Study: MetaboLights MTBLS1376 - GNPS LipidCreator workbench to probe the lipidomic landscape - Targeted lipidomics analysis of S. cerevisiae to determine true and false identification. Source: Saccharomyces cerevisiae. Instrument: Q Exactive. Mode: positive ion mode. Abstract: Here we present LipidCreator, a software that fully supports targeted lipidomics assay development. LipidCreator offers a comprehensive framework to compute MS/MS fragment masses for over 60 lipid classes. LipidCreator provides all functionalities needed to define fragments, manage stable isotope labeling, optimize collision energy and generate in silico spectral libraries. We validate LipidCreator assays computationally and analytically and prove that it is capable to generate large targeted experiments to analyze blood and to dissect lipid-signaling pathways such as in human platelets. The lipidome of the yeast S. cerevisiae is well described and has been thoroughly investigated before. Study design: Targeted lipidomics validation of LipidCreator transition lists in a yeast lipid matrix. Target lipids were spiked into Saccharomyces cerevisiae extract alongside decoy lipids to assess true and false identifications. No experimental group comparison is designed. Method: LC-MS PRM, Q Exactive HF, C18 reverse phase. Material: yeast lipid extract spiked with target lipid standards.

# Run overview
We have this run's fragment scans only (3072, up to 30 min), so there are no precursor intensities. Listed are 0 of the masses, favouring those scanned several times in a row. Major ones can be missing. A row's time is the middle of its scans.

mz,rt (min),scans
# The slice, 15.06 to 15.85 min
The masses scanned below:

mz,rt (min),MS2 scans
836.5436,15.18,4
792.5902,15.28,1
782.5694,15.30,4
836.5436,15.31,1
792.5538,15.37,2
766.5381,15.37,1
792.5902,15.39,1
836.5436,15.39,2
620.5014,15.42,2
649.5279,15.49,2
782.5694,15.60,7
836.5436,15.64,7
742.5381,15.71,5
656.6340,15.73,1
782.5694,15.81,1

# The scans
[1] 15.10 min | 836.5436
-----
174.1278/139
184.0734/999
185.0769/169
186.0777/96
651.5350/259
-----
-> C46H79NO10P+; most likely C46H78NO10P as [M+H]+. No structure assigned. Confidence 0.94. Likely class: Glycerophospholipids.

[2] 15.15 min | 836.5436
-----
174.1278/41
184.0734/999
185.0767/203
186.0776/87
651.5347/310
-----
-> Lipid: PS 40:6 (C46H78NO10P, [M+H]+).

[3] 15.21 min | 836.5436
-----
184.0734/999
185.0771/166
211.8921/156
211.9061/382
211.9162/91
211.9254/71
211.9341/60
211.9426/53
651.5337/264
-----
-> C46H79NO10P+; most likely C46H78NO10P as [M+H]+. No structure assigned. Confidence 0.97.

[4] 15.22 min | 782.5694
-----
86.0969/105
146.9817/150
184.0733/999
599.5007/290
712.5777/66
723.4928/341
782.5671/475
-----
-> Ion formula C42H82NNaO8P+; adduct and structure open. Confidence 0.97. Likely class: Glycerophospholipids.

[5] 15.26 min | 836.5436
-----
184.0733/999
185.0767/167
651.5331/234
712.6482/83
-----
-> C46H79NO10P+; most likely C46H78NO10P as [M+H]+. No structure assigned. Confidence 0.95. Likely class: Glycerophospholipids.

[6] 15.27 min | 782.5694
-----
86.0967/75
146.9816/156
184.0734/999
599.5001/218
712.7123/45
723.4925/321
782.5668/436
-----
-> Ion formula C42H82NNaO8P+; adduct and structure open. Confidence 0.97.

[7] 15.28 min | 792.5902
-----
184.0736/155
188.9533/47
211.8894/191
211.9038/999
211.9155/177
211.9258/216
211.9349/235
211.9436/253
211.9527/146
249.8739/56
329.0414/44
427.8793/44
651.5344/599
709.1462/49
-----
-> Ion formula probably C46H83NO7P+. Some main peaks are unassigned, so the spectrum may be mixed.

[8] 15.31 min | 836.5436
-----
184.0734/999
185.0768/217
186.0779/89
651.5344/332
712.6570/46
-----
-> phosphatidylserine; PS 40:6; C46H78NO10P; [M+H]+.

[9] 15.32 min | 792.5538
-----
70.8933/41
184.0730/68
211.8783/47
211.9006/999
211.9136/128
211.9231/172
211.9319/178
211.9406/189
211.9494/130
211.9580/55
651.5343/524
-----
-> Mass differences fit C2H8NO4P to 651.5343. Ion formula probably C45H79NO8P+. Some main peaks are unassigned, so the spectrum may be mixed.

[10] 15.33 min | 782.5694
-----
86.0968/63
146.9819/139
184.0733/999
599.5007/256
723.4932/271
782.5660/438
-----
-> Ion formula C42H82NNaO8P+; adduct and structure open. Confidence 0.97.

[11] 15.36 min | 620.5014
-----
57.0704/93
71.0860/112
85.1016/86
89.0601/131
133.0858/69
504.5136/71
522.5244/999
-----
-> Mass differences fit H3PO4 to 522.5244. C34H71NO6P+; most likely C34H70NO6P as [M+H]+. No structure assigned. Confidence 0.97. Likely class: Sphingolipids.

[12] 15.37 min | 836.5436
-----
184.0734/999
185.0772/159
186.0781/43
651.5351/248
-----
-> C46H79NO10P+; most likely C46H78NO10P as [M+H]+. No structure assigned. Confidence 0.95.

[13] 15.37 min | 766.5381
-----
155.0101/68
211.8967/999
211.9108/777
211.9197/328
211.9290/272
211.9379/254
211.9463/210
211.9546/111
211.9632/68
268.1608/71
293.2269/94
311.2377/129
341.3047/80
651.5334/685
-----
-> Ion formula probably C43H77NO8P+. Some main peaks are unassigned, so the spectrum may be mixed.

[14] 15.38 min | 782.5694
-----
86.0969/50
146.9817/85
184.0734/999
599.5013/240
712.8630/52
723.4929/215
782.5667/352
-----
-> Ion formula C42H82NNaO8P+; adduct and structure open. Confidence 0.97.

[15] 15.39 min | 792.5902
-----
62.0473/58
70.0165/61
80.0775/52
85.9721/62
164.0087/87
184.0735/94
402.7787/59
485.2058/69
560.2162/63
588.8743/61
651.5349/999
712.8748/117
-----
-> Ion formula probably C46H83NO7P+. Confidence 0.85. Likely class: Glycerophospholipids. This scan alone may not settle the call.

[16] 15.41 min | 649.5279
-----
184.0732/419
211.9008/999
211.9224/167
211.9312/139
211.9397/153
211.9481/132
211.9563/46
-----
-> Ion formula C35H74N2O6P+; adduct and structure open. Some main peaks are unassigned, so the spectrum may be mixed.

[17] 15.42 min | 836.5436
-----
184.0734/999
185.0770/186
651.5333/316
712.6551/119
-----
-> phosphatidylserine; PS 40:6; C46H78NO10P; [M+H]+.

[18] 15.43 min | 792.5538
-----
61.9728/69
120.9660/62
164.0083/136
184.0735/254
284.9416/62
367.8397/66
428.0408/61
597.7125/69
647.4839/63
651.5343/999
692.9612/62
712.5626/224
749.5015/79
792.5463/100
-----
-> Ion formula C45H79NO8P+; adduct and structure open. Confidence 1.00.

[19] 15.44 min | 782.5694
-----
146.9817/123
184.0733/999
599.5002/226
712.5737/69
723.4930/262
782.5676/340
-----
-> Ion formula C42H82NNaO8P+; adduct and structure open. Confidence 0.97.

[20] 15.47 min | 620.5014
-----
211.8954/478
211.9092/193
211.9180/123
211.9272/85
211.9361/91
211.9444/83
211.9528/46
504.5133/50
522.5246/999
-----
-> C34H71NO6P+; most likely C34H70NO6P as [M+H]+. No structure assigned. Confidence 0.97.

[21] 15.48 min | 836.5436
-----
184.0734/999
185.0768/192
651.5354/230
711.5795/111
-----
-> C46H79NO10P+; most likely C46H78NO10P as [M+H]+. No structure assigned. Confidence 0.95. Likely class: Glycerophospholipids.

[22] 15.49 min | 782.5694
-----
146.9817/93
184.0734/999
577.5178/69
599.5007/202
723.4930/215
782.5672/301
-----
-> Ion formula C42H82NNaO8P+; adduct and structure open. Confidence 0.97.

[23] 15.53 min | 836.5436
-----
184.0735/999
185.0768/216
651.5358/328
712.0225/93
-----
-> phosphatidylserine; PS 40:6; C46H78NO10P; [M+H]+. Sum composition; the individual chains are not resolved.

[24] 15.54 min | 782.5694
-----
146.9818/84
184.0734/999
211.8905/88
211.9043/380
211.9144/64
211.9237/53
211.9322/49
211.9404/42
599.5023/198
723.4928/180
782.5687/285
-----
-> Lipid PC 36:4 (C44H80NO8P, [M+H]+); chains and positions are not fixed. Confidence 0.90.

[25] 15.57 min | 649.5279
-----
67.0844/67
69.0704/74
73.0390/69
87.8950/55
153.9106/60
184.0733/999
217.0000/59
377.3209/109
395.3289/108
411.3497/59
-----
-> [M+H]+ of SM 30:0;O2, C35H73N2O6P (rule-based lipid annotation).

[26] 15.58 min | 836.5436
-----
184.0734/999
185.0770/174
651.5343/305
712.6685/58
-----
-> Level 3: PS 40:6 | C46H78NO10P | [M+H]+.

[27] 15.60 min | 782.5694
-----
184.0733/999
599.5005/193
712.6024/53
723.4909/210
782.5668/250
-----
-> Ion formula C42H82NNaO8P+; adduct and structure open. Confidence 0.97.

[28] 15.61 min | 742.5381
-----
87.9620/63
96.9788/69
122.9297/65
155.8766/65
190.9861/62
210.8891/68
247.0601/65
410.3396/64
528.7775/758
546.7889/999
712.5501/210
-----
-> Ion formula probably C41H77NO8P+. Some main peaks are unassigned, so the spectrum may be mixed.

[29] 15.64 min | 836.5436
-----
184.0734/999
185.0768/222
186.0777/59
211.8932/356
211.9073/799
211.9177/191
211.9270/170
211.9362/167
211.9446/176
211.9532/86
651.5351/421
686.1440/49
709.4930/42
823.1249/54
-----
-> [M+H]+ of PS 40:6, C46H78NO10P (rule-based lipid annotation). Only the total of carbons and double bonds is known.

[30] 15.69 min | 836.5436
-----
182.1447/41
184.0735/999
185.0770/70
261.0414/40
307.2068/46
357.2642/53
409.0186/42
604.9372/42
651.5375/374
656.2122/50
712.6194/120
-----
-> [M+H]+ of PS 40:6, C46H78NO10P (rule-based lipid annotation).

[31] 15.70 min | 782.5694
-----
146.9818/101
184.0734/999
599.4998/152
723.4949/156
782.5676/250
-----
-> Ion formula C42H82NNaO8P+; adduct and structure open. Confidence 0.97. Likely class: Glycerophospholipids.

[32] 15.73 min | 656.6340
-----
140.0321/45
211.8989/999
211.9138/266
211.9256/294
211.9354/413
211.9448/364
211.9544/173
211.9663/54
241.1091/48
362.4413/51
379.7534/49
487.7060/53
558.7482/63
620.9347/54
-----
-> Likely inorganic or metal-containing ion. Confidence 0.80.

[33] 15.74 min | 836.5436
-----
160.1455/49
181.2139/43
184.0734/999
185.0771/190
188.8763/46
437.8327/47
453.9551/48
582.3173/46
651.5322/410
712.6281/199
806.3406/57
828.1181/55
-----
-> [M+H]+ of PS 40:6, C46H78NO10P (rule-based lipid annotation). Only the total of carbons and double bonds is known.

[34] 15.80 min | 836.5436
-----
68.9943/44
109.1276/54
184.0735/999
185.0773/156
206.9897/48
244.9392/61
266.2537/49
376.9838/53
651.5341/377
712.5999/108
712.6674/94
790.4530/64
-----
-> [M+H]+ of PS 40:6, C46H78NO10P (rule-based lipid annotation).

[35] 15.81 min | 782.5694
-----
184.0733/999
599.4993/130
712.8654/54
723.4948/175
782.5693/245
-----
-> Ion formula C42H82NNaO8P+; adduct and structure open. Confidence 0.97.

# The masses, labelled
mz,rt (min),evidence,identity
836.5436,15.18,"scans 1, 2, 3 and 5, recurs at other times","PS 40:6, C46H78NO10P [M+H]+ (perhaps background, or a peak's tail)"
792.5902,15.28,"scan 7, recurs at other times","tentatively C46H83NO7P+ (the spectrum may be mixed) (perhaps background, or a peak's tail)"
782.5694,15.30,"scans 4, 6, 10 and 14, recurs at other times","C42H82NNaO8P+ (perhaps background, or a peak's tail)"
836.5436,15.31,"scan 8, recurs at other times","PS 40:6, C46H78NO10P [M+H]+ (perhaps background, or a peak's tail)"
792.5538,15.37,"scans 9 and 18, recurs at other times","tentatively C45H79NO8P+ (the spectrum may be mixed) (perhaps background, or a peak's tail)"
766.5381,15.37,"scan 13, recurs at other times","tentatively C43H77NO8P+ (the spectrum may be mixed) (perhaps background, or a peak's tail)"
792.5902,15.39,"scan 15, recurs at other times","tentatively C46H83NO7P+ (perhaps background, or a peak's tail)"
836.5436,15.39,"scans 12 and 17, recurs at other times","PS 40:6, C46H78NO10P [M+H]+ (perhaps background, or a peak's tail)"
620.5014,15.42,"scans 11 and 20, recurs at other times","probably C34H70NO6P [M+H]+ (perhaps background, or a peak's tail)"
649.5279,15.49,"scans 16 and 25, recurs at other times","SM 30:0;O2, C35H73N2O6P [M+H]+ (perhaps background, or a peak's tail)"
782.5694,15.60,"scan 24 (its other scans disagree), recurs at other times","PC 36:4, C44H80NO8P [M+H]+ (perhaps background, or a peak's tail)"
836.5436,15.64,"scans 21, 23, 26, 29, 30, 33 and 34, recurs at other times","PS 40:6, C46H78NO10P [M+H]+ (perhaps background, or a peak's tail)"
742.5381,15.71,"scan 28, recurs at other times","tentatively C41H77NO8P+ (the spectrum may be mixed) (perhaps background, or a peak's tail)"
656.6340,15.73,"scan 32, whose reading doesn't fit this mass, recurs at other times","no label (perhaps background, or a peak's tail)"
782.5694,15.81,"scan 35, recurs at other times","C42H82NNaO8P+ (perhaps background, or a peak's tail)"